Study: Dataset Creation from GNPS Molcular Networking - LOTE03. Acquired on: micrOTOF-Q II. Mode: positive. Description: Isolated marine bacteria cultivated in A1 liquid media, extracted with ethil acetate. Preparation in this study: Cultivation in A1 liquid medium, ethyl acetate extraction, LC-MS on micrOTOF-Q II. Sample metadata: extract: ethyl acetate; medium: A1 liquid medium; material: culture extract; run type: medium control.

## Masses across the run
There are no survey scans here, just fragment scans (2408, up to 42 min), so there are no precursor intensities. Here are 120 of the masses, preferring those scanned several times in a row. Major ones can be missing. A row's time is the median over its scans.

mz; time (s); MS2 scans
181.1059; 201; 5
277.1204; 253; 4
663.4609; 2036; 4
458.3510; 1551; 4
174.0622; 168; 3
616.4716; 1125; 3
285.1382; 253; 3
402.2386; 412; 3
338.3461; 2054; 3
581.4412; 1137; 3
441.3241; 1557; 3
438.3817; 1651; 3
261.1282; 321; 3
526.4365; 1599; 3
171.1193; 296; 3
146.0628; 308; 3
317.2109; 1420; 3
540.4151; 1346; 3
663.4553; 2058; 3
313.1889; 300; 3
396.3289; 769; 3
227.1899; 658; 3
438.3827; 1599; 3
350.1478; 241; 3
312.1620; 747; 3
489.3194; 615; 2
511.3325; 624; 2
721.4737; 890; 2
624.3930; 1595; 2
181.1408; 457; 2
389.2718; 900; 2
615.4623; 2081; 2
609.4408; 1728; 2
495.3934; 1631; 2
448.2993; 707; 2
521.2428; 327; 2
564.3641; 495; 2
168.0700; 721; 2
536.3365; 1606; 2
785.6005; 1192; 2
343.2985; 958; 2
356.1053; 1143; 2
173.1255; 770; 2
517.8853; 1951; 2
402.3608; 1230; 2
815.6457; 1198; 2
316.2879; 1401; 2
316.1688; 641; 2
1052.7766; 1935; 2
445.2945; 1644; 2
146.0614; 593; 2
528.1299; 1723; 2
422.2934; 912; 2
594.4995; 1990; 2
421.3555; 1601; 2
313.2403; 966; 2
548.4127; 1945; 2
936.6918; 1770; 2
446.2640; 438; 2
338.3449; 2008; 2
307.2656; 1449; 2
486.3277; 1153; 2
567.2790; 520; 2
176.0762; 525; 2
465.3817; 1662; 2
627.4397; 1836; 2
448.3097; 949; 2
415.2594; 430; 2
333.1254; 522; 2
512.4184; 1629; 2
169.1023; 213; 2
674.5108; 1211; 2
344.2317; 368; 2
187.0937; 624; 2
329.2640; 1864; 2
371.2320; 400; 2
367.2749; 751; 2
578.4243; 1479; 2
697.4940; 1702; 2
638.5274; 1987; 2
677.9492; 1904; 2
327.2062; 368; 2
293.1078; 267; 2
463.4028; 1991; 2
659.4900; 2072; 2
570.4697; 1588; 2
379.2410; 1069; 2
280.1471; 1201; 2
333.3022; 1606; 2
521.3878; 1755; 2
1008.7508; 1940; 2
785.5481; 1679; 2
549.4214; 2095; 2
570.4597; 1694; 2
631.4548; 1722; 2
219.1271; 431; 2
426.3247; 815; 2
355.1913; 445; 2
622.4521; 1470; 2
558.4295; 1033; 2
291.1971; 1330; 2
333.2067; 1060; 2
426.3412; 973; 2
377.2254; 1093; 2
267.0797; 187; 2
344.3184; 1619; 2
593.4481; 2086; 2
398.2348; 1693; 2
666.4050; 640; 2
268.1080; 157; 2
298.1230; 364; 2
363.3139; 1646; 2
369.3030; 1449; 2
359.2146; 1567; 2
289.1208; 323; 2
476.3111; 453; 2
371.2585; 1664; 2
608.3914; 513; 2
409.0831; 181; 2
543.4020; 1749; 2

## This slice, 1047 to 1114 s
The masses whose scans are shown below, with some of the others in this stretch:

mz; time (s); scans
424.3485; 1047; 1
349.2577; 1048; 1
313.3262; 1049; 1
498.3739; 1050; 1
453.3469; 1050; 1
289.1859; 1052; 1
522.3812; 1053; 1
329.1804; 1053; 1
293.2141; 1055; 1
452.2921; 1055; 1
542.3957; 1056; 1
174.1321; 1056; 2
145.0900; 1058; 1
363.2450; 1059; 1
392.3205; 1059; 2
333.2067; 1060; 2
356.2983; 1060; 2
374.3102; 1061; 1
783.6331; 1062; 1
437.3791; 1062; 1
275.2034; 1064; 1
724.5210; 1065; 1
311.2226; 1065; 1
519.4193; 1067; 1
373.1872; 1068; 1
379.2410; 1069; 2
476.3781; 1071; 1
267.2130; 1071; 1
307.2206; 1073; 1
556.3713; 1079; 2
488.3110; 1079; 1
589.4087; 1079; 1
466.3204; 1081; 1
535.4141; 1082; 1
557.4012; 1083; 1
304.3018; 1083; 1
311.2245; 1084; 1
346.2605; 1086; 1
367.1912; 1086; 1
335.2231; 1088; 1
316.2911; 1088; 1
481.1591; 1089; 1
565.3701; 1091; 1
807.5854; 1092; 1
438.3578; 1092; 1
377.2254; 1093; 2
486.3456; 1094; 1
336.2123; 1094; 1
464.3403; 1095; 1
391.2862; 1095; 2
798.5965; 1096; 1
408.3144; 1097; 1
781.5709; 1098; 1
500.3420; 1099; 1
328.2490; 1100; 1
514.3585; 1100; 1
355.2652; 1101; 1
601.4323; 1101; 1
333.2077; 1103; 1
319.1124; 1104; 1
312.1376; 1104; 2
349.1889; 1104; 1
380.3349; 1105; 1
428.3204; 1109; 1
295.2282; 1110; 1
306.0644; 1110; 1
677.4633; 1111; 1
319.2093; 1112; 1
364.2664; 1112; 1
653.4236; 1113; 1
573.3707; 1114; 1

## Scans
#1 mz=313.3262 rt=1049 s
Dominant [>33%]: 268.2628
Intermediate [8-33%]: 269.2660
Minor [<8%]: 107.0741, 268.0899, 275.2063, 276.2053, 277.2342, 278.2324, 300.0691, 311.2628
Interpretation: Tentative formulas, best first: C19H41N2O+ 0.08.

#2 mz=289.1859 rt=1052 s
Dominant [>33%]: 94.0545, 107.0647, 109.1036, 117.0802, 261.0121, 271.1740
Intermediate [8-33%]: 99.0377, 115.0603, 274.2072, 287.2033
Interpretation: Precursor loses H2O to 271.1740.

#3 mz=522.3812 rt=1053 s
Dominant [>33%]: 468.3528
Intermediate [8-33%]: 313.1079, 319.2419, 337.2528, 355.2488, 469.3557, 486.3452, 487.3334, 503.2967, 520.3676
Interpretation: Ion formula probably C30H52NO6+.

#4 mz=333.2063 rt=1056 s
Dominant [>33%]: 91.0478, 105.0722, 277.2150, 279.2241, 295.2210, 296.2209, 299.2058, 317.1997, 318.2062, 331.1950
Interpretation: No annotation.

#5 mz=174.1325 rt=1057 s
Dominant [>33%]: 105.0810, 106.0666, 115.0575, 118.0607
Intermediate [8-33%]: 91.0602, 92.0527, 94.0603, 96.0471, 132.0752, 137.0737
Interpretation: Precursor loses C3H9N to 115.0575.

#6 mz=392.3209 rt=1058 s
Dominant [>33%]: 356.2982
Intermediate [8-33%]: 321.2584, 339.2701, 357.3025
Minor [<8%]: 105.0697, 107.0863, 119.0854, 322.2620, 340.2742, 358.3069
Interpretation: Ion formula C24H42NO3+; adduct and structure open.

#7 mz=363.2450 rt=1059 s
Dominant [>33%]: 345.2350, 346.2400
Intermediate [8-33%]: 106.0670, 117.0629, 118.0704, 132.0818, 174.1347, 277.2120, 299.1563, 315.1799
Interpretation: Tentative formulas, best first: C24H31N2O+ 0.92. The first would be C24H30N2O as [M+H]+. If C24H31N2O+: assigned product ions: 345.2350 C24H29N2+, 132.0818 C9H10N+.

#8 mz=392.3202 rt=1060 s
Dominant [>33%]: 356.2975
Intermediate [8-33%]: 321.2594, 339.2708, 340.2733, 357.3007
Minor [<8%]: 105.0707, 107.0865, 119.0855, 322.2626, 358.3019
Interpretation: Ion C24H42NO3+, likely [M+H]+ of C24H41NO3; structure open. Likely class: Steroids and steroid derivatives.
Fragment ions:
- 356.2975: C24H38NO+ (2 H2O lost)
- 339.2708: C24H35O+ (2 H2O + NH3 lost)
- 321.2594: C24H33+
- 119.0855: C9H11+
- 107.0865: C8H11+
- 105.0707: C8H9+
Chance of each structure for C24H41NO3 [M+H]+:
- CC(CCC(N)=O)C1CCC2C3CCC4CC(O)CCC4(C)C3CC(O)C12C 24%
- CC(CCC(N)=O)C1CCC2C3C(O)CC4CC(O)CCC4(C)C3CCC12C 11%
- CC(CCC(N)=O)C1CCC2C3CC(O)C4CC(O)CCC4(C)C3CCC12C (in silico) 4%
- not listed 61%

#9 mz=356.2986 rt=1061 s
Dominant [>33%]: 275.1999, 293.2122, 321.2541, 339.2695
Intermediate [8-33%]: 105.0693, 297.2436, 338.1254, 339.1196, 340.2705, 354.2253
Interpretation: Precursor loses NH3 to 339.2695.

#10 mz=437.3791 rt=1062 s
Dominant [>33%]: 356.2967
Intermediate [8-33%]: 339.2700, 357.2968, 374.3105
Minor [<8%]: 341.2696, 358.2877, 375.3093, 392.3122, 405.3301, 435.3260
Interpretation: Ion formula probably C26H49N2O3+.
Fragment ions:
- 356.2967: C24H38NO+

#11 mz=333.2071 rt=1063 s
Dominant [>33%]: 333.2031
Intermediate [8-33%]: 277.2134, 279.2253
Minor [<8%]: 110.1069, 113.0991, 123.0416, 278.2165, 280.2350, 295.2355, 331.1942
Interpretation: Unknown.

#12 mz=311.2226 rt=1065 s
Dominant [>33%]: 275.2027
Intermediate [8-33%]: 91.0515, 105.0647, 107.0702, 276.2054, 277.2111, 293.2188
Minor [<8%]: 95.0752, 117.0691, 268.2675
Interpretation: Ion formula probably C18H31O4+. This spectrum alone may not be enough to confirm it.
Fragment ions:
- 275.2027: C18H27O2+ (2 H2O lost)
- 117.0691: C9H9+
- 107.0702: C4H11O3+

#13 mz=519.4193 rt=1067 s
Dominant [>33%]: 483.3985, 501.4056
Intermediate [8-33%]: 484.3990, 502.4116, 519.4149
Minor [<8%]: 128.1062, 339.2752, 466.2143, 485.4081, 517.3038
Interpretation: Ion C31H55N2O4+, likely [M+H]+ of C31H54N2O4; structure open.
Fragment ions:
- 519.4149: precursor
- 501.4056: C31H53N2O3+ (H2O lost)
- 483.3985: C31H51N2O2+ (2 H2O lost)
Chance of each structure for C31H54N2O4 [M+H]+:
- CC(=O)NCCCCCNC(=O)CCC(C)C1CCC2C3CCC4CC(O)CCC4(C)C3CC(O)C12C (in silico) 16%
- not listed 84%

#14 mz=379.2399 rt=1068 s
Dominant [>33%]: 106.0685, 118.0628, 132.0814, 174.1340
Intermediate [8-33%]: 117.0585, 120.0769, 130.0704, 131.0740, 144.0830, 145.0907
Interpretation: Small ions: 174.1340 C6H16N5O+, 132.0814 C9H10N+.

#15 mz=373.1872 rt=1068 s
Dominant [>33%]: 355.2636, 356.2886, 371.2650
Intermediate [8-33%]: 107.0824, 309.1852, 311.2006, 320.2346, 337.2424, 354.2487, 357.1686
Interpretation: Ion formula probably C18H29O8+. This spectrum alone may not be enough to confirm it. Some main peaks are unassigned, so the spectrum may be mixed.

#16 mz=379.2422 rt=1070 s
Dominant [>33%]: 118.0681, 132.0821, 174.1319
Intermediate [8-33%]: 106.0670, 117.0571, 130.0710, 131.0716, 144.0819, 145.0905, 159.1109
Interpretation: Small ions: 144.0819 C10H10N+, 132.0821 C9H10N+.

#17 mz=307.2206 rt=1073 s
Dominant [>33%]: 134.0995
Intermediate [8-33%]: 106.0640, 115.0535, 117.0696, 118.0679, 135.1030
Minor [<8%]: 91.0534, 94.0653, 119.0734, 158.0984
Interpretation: Small ions: 117.0696 C9H9+, 94.0653 C6H8N+.

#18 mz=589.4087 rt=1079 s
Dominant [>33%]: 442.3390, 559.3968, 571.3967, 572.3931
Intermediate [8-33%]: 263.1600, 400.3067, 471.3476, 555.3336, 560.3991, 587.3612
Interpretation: Precursor loses H2O to 571.3967, CH2O to 559.3968.

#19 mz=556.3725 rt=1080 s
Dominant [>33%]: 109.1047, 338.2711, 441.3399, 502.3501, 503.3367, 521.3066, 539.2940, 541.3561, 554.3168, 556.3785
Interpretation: Ion formula probably C33H50NO6+. A better scan would help confirm this.

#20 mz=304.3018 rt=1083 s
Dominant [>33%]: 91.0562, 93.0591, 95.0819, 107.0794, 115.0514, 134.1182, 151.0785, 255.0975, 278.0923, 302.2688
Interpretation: No annotation.

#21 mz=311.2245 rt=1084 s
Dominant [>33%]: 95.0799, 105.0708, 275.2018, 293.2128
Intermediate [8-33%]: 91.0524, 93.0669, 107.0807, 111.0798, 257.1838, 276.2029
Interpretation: Ion C18H31O4+, likely [M+H]+ of C18H30O4; structure open.
Fragment ions:
- 293.2128: C18H29O3+ (H2O lost)
- 275.2018: C18H27O2+ (2 H2O lost)
- 111.0798: C7H11O+
- 105.0708: C8H9+

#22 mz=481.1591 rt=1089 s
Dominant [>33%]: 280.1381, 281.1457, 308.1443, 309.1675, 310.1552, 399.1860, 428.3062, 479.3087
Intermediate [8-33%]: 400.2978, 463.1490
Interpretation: Tentative formulas, best first: C22H30N2O6PS+ 0.11.

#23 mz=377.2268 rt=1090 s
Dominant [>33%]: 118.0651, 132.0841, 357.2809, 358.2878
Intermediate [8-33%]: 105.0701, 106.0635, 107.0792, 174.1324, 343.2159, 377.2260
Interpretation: Small ions: 118.0651 C8H8N+, 105.0701 C8H9+.

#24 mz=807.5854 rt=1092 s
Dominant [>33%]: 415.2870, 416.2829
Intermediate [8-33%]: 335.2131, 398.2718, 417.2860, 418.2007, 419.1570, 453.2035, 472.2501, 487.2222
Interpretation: Ion formula probably C48H80NaO8+. Some main peaks are unassigned, so the spectrum may be mixed.

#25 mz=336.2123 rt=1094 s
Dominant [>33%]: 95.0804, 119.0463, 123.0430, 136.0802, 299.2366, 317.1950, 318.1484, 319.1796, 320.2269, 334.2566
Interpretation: Ion formula probably C18H30N3OS+.

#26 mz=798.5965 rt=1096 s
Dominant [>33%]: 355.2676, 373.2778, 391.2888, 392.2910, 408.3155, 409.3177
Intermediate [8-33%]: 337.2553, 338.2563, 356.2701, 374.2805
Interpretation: Ion formula C48H80NO8+; adduct and structure open. This ion alone may not settle the call.
Fragment ions:
- 391.2888: C27H37NO+•
- 373.2778: C27H35N+•
- 337.2553: C24H33O+

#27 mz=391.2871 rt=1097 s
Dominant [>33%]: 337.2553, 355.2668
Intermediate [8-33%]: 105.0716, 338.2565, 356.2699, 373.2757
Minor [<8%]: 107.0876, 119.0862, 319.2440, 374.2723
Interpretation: Ion formula C24H39O4+; adduct and structure open. This ion alone may not settle the call.

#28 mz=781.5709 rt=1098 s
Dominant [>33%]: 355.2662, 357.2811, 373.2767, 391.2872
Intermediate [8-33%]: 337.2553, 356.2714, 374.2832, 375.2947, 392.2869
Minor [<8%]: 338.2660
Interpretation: Ion formula C48H77O8+; adduct and structure open. Likely class: Steroids and steroid derivatives.
Fragment ions:
- 391.2872: C24H39O4+
- 374.2832: C24H38O3+•
- 373.2767: C24H37O3+
- 357.2811: C24H37O2+
- 355.2662: C24H35O2+
- 337.2553: C24H33O+

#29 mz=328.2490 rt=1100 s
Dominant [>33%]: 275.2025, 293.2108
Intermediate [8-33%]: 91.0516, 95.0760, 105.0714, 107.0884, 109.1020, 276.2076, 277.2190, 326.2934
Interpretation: Precursor loses H2O + NH3 to 293.2108. Small ions: 109.1020 C8H13+.

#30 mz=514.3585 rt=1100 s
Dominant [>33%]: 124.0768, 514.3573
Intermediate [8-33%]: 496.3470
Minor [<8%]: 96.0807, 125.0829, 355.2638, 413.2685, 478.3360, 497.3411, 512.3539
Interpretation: Ion formula probably C31H48NO5+.
Fragment ions:
- 514.3573: precursor
- 413.2685: C26H37O4+
- 355.2638: C24H35O2+
- 124.0768: C7H10NO+
- 96.0807: C6H10N+
Chance of each structure for C31H47NO5 [M+H]+:
- COc1ccc(NC(=O)CCC(C)C2CCC3C4C(O)CC5CC(O)CCC5(C)C4CC(O)C23C)cc1 14%
- COc1ccccc1NC(=O)CCC(C)C1CCC2C3C(O)CC4CC(O)CCC4(C)C3CC(O)C12C 6%
- not listed 80%

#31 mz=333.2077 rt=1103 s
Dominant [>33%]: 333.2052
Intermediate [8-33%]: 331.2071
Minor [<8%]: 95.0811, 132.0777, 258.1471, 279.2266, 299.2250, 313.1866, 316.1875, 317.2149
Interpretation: Ion formula probably C20H29O4+. This spectrum alone may not be enough to confirm it.

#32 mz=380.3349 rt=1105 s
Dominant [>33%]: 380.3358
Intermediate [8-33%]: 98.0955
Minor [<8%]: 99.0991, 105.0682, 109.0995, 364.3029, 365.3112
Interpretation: Tentative formulas, best first: C27H42N+ 0.68. If C27H42N+: assigned product ions: 364.3029 C26H38N+, 98.0955 C6H12N+.

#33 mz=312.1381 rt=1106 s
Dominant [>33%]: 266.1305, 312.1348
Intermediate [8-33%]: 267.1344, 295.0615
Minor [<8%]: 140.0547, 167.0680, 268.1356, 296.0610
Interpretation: Ion C17H18N3O3+, likely [M+H]+ of C17H17N3O3; structure open.
Fragment ions:
- 312.1348: precursor
- 266.1305: C16H16N3O+ (CH2O2 lost)
Chance of each structure for C17H17N3O3 [M+H]+:
- CC(C)C(NC(=O)c1cc2c(cn1)[nH]c1ccccc12)C(=O)O 46%
- not listed 54%

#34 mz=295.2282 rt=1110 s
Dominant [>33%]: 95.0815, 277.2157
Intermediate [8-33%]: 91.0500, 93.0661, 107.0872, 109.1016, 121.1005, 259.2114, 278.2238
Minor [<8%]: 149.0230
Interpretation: Ion formula C18H31O3+; adduct and structure open.
Fragment ions:
- 278.2238: C18H30O2+•
- 277.2157: C18H29O2+ (H2O lost)
- 121.1005: C9H13+
- 109.1016: C8H13+

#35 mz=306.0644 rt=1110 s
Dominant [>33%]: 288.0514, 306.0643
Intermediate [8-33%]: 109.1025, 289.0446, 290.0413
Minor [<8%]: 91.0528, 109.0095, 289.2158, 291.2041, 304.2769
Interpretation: Precursor loses H2O to 288.0514. Small ions: 109.1025 C8H13+.

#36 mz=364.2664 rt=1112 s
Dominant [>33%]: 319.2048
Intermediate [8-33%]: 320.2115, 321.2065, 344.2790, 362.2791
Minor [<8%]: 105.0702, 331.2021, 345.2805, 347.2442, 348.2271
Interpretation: Ion formula probably C25H34NO+.
Fragment ions:
- 319.2048: C23H27O+ (C2H7N lost)
- 105.0702: C8H9+

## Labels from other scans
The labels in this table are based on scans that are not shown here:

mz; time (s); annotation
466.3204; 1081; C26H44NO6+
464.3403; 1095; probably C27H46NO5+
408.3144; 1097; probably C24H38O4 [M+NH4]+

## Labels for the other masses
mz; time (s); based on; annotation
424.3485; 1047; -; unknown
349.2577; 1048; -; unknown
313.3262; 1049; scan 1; unknown
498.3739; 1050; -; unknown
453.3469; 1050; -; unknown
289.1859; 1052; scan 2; unknown
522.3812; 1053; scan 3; tentatively C30H52NO6+
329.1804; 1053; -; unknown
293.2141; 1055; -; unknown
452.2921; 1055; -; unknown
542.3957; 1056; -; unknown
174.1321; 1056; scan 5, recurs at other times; unknown (perhaps background, or a peak's tail)
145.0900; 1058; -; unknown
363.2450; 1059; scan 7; unknown
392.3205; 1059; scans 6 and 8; probably C24H41NO3 [M+H]+
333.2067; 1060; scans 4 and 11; unknown
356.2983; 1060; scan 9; unknown
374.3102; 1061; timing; probably [M+H-H2O]+ of the molecule that gives 392.3205 (C24H41NO3)
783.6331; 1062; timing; probably [2M+H]+ of the molecule that gives 392.3205 (C24H41NO3)
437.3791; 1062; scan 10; tentatively C26H49N2O3+
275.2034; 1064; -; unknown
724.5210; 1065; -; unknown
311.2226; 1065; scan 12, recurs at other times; tentatively C18H31O4+ (perhaps background, or a peak's tail)
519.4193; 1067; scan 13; probably C31H54N2O4 [M+H]+
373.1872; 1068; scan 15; tentatively C18H29O8+ (the spectrum may be mixed)
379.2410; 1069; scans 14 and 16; unknown
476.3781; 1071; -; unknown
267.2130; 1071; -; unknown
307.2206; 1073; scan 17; unknown
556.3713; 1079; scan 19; tentatively C33H50NO6+
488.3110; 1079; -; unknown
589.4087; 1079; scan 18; unknown
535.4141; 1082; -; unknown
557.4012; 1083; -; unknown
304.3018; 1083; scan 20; unknown
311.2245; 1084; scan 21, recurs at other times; probably C18H30O4 [M+H]+ (perhaps background, or a peak's tail)
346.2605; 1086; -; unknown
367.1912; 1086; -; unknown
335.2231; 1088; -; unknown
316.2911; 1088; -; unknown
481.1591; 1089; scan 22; unknown
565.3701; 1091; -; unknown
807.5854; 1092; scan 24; tentatively C48H80NaO8+ (the spectrum may be mixed)
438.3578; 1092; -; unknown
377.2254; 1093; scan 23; unknown
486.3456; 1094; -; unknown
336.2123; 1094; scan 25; tentatively C18H30N3OS+
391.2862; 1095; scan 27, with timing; probably [M+H]+ of the molecule that gives 408.3144 (C24H38O4)
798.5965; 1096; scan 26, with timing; probably [2M+NH4]+ of the molecule that gives 408.3144 (C24H38O4)
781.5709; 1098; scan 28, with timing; probably [2M+H]+ of the molecule that gives 408.3144 (C24H38O4)
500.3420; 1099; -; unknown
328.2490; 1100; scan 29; unknown
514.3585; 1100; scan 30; tentatively C31H48NO5+
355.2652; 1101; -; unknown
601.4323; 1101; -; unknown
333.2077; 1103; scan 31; tentatively C20H29O4+
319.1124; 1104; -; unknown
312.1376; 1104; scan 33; probably C17H17N3O3 [M+H]+
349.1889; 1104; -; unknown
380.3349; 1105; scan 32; unknown
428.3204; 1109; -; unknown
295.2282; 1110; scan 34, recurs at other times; C18H31O3+ (perhaps background, or a peak's tail)
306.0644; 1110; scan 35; unknown
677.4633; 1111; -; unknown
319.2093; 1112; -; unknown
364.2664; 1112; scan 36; tentatively C25H34NO+
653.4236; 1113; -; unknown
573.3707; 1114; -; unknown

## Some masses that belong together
- At 1059 s, 3 masses probably come from one molecule, C24H41NO3: 392.3205 [M+H]+, 374.3102 [M+H-H2O]+ and 783.6331 [2M+H]+.
- At 1097 s, 4 masses probably come from one molecule, C24H38O4: 408.3144 [M+NH4]+, 391.2862 [M+H]+, 781.5709 [2M+H]+ and 798.5965 [2M+NH4]+.